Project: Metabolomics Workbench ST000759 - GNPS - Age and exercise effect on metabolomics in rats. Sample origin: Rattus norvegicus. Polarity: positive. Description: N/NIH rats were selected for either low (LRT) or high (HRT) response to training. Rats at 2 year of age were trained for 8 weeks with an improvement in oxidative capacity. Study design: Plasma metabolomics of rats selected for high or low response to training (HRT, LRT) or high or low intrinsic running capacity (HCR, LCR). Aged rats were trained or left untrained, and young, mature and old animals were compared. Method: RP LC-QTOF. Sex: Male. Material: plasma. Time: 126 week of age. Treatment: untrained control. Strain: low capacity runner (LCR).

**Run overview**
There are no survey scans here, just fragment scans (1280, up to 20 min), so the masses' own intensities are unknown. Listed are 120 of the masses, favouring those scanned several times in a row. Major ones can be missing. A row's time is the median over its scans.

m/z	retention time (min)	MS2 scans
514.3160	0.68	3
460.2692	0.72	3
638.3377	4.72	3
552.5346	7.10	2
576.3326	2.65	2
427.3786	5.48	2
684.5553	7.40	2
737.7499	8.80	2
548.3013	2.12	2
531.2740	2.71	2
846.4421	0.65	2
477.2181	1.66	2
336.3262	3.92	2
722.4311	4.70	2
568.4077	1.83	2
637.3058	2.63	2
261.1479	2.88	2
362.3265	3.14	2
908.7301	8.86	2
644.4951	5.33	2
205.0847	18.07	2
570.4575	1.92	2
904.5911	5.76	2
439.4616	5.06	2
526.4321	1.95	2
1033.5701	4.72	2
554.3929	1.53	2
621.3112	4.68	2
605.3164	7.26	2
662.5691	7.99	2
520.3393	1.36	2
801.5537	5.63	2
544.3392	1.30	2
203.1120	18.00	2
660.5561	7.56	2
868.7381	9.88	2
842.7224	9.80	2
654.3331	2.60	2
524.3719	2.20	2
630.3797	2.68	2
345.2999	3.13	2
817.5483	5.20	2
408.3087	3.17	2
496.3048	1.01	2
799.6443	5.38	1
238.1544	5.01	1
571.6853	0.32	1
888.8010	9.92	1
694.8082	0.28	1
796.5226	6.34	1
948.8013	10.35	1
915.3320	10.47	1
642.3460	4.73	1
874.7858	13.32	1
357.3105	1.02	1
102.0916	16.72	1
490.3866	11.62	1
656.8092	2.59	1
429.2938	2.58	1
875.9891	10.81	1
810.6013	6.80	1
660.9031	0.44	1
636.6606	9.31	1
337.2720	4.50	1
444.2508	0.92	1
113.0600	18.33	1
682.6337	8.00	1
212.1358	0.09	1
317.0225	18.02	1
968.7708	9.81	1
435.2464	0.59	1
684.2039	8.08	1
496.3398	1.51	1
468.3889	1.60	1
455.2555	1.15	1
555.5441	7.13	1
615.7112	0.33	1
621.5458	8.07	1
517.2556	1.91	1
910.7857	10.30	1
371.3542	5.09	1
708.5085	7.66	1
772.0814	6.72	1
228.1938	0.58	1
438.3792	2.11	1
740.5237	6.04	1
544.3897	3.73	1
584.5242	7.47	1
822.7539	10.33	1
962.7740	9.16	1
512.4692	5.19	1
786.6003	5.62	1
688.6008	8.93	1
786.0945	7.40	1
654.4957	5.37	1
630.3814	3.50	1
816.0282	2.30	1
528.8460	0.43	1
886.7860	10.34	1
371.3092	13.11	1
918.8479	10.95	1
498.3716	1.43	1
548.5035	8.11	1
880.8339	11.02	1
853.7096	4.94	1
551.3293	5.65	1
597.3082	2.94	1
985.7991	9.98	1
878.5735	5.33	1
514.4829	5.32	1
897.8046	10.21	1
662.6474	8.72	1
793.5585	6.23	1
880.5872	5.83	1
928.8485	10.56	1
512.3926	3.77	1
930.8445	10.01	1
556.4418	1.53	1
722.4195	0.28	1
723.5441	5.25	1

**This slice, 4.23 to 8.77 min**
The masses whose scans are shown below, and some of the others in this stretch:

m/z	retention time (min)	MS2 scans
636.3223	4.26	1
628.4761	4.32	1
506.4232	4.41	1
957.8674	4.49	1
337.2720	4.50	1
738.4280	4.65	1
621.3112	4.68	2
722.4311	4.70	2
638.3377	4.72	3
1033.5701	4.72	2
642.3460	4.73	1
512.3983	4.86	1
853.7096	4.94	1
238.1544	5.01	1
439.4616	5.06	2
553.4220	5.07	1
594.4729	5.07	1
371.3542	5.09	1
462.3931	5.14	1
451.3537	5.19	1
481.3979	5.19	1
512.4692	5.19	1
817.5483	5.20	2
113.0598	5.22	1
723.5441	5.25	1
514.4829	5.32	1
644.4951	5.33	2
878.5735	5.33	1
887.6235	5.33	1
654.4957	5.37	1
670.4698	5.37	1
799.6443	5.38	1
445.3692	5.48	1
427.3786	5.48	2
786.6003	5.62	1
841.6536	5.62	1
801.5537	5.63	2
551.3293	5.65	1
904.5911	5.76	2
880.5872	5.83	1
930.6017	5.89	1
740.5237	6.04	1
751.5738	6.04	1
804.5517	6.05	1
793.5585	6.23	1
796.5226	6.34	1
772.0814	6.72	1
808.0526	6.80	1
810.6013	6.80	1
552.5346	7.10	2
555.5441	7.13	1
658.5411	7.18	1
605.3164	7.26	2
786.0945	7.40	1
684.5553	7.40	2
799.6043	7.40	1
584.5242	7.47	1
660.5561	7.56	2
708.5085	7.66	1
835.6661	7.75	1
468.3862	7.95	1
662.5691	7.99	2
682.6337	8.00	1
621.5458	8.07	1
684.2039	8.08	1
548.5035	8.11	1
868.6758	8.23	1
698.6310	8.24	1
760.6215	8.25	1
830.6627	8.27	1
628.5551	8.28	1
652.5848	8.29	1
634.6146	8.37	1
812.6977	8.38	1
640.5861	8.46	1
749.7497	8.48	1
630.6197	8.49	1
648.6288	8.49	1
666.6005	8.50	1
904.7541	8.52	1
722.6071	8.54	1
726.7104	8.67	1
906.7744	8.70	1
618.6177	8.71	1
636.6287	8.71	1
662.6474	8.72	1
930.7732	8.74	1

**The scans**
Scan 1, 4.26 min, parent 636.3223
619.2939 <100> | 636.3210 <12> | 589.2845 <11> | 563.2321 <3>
Neutral losses: NH3 to 619.2939. Tentative formulas, best first: C29H50NO14+, score 0.58. Top candidate: [M+NH4]+ of C29H46O14. Assuming C29H50NO14+: peaks explained: 619.2939 C29H47O14+, 589.2845 C28H45O13+. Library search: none.

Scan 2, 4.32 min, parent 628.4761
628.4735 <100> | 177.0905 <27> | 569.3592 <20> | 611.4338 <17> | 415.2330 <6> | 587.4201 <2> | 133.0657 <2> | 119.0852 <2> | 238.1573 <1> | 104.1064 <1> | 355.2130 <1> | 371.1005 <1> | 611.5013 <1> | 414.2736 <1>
Fragments with one fitting formula: 119.0852 C9H11+, 104.1064 C5H14NO+. Formula: undetermined. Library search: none.

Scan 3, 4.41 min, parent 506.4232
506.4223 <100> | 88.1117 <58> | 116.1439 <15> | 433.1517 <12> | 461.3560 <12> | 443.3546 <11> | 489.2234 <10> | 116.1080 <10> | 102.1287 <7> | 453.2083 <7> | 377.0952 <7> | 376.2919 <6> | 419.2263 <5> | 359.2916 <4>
Fragments with one fitting formula: 116.1439 C7H18N+, 116.1080 C6H14NO+, 102.1287 C6H16N+, 88.1117 C5H14N+. Formula: undetermined. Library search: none.

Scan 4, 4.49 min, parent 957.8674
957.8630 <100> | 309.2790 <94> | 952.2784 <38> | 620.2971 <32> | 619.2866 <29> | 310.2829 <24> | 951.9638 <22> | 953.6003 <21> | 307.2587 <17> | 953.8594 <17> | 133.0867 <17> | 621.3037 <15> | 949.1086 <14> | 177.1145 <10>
Fragments with one fitting formula: 133.0867 C6H13O3+. Often a marker: 133.0867 (polyethylene glycol unit); isomers are possible. Formula: undetermined. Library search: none.

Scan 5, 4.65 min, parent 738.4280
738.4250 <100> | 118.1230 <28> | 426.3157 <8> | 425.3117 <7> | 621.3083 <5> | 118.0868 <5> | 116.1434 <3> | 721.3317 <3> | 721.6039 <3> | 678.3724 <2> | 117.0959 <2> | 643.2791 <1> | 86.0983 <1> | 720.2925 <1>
Fragments with one fitting formula: 118.1230 C6H16NO+, 118.0868 C5H12NO2+, 116.1434 C7H18N+. Formula: undetermined. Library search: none.

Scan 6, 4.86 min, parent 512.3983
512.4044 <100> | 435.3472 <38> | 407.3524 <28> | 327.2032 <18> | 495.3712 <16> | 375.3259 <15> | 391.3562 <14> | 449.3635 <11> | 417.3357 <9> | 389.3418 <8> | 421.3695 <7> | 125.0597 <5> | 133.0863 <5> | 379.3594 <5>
Neutral losses: NH3 to 495.3712. Formula: undetermined. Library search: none.

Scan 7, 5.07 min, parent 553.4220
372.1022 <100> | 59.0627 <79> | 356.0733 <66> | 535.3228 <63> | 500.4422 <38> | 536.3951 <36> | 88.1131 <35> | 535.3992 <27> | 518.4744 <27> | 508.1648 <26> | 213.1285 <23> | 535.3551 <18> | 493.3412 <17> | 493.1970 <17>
Neutral losses: NH3 to 536.3951. Fragments with one fitting formula: 88.1131 C5H14N+. Formula: undetermined. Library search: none.

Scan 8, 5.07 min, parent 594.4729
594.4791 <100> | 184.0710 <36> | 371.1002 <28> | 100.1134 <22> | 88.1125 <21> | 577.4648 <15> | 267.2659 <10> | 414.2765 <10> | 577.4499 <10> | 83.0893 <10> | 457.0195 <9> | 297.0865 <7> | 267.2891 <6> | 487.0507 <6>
Neutral losses: NH3 to 577.4499. Fragments with one fitting formula: 88.1125 C5H14N+. Formula: undetermined. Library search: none.

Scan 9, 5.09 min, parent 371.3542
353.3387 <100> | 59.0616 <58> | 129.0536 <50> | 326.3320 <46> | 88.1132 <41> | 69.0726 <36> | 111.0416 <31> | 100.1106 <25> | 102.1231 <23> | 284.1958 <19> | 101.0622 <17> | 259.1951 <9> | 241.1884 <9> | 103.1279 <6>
Neutral losses: CH3NO to 326.3320. Fragments with one fitting formula: 88.1132 C5H14N+. Formula: undetermined. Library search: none.

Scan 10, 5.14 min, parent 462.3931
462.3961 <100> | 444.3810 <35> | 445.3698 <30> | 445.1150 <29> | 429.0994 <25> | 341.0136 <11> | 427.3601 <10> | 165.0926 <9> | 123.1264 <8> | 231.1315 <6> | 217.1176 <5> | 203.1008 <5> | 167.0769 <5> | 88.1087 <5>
Best ion formula, uncertain: C29H52NO3+.

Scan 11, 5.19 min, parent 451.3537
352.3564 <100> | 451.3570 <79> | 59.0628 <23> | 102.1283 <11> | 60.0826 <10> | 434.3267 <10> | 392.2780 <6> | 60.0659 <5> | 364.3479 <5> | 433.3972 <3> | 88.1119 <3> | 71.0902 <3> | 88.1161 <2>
Best ion formula, uncertain: C29H48NaO2+. Another ion of the same compound would help confirm this. Much of the strong signal is not assigned to this ion.

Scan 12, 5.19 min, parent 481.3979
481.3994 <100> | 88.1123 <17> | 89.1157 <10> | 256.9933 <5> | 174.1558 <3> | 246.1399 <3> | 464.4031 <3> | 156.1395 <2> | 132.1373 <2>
Fragments with one fitting formula: 156.1395 C9H18NO+, 88.1123 C5H14N+. Formula: undetermined. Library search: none.

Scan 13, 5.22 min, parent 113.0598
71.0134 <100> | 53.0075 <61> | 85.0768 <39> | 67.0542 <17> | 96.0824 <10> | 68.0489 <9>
Neutral losses: C3H6 to 71.0134, CH2O2 to 67.0542. Fragments with one fitting formula: 71.0134 C3H3O2+, 68.0489 C4H6N+, 67.0542 C5H7+. Formula: undetermined. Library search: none.

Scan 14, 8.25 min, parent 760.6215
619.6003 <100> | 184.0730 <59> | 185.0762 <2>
Composition C43H87NO7P+; not identified further. Likely class: Glycerophospholipids.
Peak assignments: 619.6003: C41H79O3+ loss of C2H8NO4P; 184.0730: C5H15NO4P+

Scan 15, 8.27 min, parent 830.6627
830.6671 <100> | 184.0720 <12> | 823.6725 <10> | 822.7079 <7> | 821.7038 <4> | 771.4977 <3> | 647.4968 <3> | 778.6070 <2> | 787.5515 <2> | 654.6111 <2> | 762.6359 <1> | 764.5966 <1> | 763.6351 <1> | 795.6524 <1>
[M+H]+ of PC 39:1, C47H92NO8P (rule-based lipid annotation).
Peak assignments: 830.6671: C47H93NO8P+ (precursor); 795.6524: C47H90NO6P+•; 764.5966: C45H83NO6P+; 762.6359: C43H89NO7P+ loss of C4H4O

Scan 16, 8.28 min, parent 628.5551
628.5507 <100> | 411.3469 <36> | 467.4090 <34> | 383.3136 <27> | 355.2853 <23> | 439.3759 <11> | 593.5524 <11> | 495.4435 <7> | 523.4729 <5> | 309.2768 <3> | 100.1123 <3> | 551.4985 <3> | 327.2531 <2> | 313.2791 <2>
Best ion formula, uncertain: C37H74NO6+.
Peak assignments: 628.5507: C37H74NO6+ (precursor); 523.4729: C33H63O4+ loss of C4H11NO2; 495.4435: C31H59O4+ loss of C6H15NO2; 467.4090: C29H55O4+ loss of C8H19NO2; 411.3469: C25H47O4+; 355.2853: C21H39O4+; 327.2531: C19H35O4+

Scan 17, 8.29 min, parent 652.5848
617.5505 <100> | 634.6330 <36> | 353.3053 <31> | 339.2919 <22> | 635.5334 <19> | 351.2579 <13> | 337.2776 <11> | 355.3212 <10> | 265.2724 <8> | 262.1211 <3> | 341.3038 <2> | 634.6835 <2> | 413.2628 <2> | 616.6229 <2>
Composition C40H78NO5+; not identified further.
Peak assignments: 617.5505: C40H73O4+ loss of H2O + NH3; 355.3212: C22H43O3+; 353.3053: C22H41O3+; 337.2776: C24H35N+•

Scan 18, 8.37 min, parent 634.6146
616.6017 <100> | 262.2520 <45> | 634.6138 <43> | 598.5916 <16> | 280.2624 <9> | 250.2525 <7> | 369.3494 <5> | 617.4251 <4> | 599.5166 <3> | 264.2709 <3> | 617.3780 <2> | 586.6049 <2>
Likely formula C41H79NO3 ([M+H]+, ion C41H80NO3+).
Peak assignments: 634.6138: C41H80NO3+ (precursor); 616.6017: C41H78NO2+ loss of H2O; 598.5916: C41H76NO+ loss of 2 H2O; 280.2624: C18H34NO+; 262.2520: C18H32N+; 250.2525: C17H32N+

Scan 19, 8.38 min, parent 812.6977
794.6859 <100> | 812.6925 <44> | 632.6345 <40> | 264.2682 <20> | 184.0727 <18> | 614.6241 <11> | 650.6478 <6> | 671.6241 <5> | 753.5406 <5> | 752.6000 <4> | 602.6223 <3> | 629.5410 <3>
Likely formula C48H93NO8 ([M+H]+, ion C48H94NO8+). Likely class: Sphingolipids.
Peak assignments: 812.6925: C48H94NO8+ (precursor); 794.6859: C48H92NO7+ loss of H2O; 650.6478: C42H84NO3+ loss of C6H10O5; 632.6345: C42H82NO2+ loss of C6H12O6; 614.6241: C42H80NO+ loss of C6H14O7; 264.2682: C18H34N+

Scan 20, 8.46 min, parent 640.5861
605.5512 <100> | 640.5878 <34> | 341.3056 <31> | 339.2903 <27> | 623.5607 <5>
Level 3: DG 18:0_18:1 | C39H74O5 | [M+NH4]+.
Peak assignments: 640.5878: C39H78NO5+ (precursor); 623.5607: C39H75O5+ loss of NH3; 605.5512: C39H73O4+ loss of H2O + NH3; 341.3056: C21H41O3+; 339.2903: C21H39O3+

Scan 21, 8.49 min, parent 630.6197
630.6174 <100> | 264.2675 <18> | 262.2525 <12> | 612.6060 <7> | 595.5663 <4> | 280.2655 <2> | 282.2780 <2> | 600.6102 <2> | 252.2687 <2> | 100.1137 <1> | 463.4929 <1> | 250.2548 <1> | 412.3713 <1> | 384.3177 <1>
Composition C42H80NO2+; not identified further. Likely class: Sphingolipids.
Peak assignments: 630.6174: C42H80NO2+ (precursor); 612.6060: C42H78NO+ loss of H2O; 600.6102: C41H78NO+ loss of CH2O; 282.2780: C18H36NO+; 280.2655: C18H34NO+; 264.2675: C18H34N+; 262.2525: C18H32N+; 252.2687: C17H34N+; 250.2548: C17H32N+

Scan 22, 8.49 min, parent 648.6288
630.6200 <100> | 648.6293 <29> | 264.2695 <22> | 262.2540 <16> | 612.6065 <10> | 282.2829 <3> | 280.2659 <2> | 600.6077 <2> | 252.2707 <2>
Composition C42H82NO3+; not identified further.
Peak assignments: 648.6293: C42H82NO3+ (precursor); 630.6200: C42H80NO2+ loss of H2O; 612.6065: C42H78NO+ loss of 2 H2O; 264.2695: C18H34N+; 262.2540: C18H32N+

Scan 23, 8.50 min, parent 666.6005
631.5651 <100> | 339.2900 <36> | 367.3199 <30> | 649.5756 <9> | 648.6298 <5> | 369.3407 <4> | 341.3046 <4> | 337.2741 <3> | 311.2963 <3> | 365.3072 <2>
Level 3: DG 18:1_20:1 | C41H76O5 | [M+NH4]+.
Peak assignments: 649.5756: C41H77O5+ loss of NH3; 631.5651: C41H75O4+ loss of H2O + NH3; 367.3199: C23H43O3+; 341.3046: C21H41O3+; 339.2900: C21H39O3+

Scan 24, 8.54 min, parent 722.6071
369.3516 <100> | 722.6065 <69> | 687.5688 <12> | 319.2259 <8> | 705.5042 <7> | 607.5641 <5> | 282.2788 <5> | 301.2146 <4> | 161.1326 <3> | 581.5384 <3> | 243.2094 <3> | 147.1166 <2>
[M+NH4]+ of CE 20:4;O2, C47H76O4.
Peak assignments: 722.6065: C47H80NO4+ (precursor); 687.5688: C47H75O3+ loss of H2O + NH3; 607.5641: C39H75O4+ loss of C8H5N; 369.3516: C27H45+; 319.2259: C20H31O3+; 282.2788: C18H36NO+

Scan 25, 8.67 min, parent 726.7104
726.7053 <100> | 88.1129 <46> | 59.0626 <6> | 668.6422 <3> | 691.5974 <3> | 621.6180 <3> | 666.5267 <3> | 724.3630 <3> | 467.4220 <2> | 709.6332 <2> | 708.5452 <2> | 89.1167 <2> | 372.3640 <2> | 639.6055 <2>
Fragments with one fitting formula: 88.1129 C5H14N+. Tentative formulas, best first: C49H92NO2+, score 0.32. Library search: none.

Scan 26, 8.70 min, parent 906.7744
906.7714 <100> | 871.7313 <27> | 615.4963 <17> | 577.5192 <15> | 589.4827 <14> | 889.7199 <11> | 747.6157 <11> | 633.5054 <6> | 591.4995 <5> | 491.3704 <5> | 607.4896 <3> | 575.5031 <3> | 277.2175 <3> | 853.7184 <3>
Composition C55H104NO8+; not identified further.

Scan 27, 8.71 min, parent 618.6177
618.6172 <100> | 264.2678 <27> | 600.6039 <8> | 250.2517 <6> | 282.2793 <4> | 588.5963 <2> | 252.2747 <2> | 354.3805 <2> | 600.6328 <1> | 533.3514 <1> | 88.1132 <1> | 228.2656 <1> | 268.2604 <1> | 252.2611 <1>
Composition C41H80NO2+; not identified further. Likely class: Sphingolipids. A better scan would help confirm this.
Peak assignments: 618.6172: C41H80NO2+ (precursor); 282.2793: C18H36NO+; 264.2678: C18H34N+; 250.2517: C17H32N+

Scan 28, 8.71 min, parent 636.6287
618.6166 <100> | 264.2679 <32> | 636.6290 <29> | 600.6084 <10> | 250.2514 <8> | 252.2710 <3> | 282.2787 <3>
The fragments point to ceramide: Cer 18:1;O2/23:0, C41H81NO3, [M+H]+.
Peak assignments: 636.6290: C41H82NO3+ (precursor); 618.6166: C41H80NO2+ loss of H2O; 600.6084: C41H78NO+ loss of 2 H2O; 264.2679: C18H34N+

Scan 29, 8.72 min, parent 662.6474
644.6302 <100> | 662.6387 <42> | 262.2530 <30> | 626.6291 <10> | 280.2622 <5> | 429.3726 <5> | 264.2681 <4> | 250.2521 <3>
Best ion formula, uncertain: C43H84NO3+. A better scan would help confirm this.

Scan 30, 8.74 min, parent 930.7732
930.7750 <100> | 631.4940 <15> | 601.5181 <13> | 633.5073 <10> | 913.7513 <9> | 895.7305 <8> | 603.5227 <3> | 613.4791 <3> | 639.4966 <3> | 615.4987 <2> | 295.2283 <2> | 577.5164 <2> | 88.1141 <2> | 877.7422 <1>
Likely formula C57H100O8 ([M+NH4]+, ion C57H104NO8+). Likely class: Glycerolipids. A better scan would help confirm this.
Peak assignments: 930.7750: C57H104NO8+ (precursor); 913.7513: C57H101O8+ loss of NH3; 633.5073: C39H69O6+; 631.4940: C39H67O6+; 615.4987: C39H67O5+; 601.5181: C39H69O4+; 577.5164: C37H69O4+; 295.2283: C18H31O3+

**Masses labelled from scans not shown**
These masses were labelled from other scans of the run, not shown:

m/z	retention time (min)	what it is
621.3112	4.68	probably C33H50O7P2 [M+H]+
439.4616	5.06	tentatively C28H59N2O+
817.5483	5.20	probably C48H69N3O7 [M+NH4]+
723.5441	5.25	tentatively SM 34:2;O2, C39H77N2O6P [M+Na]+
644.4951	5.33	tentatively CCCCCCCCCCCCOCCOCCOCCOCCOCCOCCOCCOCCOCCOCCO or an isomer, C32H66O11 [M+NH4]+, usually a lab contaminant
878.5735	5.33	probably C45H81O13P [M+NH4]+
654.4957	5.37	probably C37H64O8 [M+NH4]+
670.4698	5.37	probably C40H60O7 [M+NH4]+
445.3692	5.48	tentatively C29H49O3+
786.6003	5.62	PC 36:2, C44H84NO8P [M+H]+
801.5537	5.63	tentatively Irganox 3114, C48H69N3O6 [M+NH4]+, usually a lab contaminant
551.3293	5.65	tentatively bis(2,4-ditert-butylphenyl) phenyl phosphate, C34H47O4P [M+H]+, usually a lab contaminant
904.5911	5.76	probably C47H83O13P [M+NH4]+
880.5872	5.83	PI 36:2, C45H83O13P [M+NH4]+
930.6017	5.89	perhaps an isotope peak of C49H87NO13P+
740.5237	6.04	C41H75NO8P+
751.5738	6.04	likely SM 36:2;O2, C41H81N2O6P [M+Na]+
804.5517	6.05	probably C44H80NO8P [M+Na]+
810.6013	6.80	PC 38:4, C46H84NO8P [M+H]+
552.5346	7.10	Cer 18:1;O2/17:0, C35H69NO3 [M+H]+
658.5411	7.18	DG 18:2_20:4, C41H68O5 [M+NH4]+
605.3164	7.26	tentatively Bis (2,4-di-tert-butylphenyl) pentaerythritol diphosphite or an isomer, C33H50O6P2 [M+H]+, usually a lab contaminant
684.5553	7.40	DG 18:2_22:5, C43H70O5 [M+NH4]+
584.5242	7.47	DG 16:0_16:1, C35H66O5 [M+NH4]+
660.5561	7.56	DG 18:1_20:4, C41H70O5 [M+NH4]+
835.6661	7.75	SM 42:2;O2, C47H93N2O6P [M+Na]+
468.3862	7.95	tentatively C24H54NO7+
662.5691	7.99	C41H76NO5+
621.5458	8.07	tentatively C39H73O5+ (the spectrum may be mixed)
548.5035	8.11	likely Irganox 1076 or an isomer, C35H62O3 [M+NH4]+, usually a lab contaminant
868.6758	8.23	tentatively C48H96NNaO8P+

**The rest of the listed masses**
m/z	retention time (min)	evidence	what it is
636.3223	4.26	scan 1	unknown
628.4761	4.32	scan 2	unknown
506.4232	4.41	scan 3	unknown
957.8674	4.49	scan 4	unknown
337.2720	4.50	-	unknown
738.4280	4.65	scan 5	unknown
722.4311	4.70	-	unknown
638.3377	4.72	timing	probably [M+NH4]+ of the molecule that gives 621.3112 (C33H50O7P2)
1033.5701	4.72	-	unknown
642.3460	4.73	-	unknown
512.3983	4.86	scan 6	unknown
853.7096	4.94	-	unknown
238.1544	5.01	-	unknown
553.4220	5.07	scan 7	unknown
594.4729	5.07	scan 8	unknown
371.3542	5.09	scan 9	unknown
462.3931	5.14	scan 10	tentatively C29H52NO3+
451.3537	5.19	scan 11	tentatively C29H48NaO2+ (the spectrum may be mixed)
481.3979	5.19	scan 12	unknown
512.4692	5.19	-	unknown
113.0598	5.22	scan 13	unknown
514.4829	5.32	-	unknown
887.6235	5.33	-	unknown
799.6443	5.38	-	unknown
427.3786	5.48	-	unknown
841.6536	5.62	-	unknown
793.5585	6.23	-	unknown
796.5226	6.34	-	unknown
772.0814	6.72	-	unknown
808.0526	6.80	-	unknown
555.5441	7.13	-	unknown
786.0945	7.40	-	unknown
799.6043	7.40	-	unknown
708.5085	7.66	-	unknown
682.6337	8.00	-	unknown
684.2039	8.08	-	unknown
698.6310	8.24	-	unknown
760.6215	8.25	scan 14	C43H87NO7P+
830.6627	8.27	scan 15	PC 39:1, C47H92NO8P [M+H]+
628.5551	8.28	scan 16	tentatively C37H74NO6+
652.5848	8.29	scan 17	C40H78NO5+
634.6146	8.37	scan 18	probably C41H79NO3 [M+H]+
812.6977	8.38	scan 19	probably C48H93NO8 [M+H]+
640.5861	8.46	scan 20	DG 18:0_18:1, C39H74O5 [M+NH4]+
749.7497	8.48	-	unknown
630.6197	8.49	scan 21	C42H80NO2+
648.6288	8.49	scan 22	C42H82NO3+
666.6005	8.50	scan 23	DG 18:1_20:1, C41H76O5 [M+NH4]+
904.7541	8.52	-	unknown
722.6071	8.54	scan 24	CE 20:4;O2, C47H76O4 [M+NH4]+
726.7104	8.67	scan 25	unknown
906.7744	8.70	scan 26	probably C55H104NO8+
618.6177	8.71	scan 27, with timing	probably [M+H-H2O]+ of the molecule that gives 636.6287 (Cer 18:1;O2/23:0)
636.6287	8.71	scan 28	Cer 18:1;O2/23:0, C41H81NO3 [M+H]+
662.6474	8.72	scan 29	tentatively C43H84NO3+
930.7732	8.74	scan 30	probably C57H100O8 [M+NH4]+

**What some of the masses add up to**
- At 4.68 min, 2 masses probably come from one molecule, C33H50O7P2: 621.3112 [M+H]+ and 638.3377 [M+NH4]+.
- At 8.71 min, 2 masses probably come from one molecule, Cer 18:1;O2/23:0 (C41H81NO3): 636.6287 [M+H]+ and 618.6177 [M+H-H2O]+.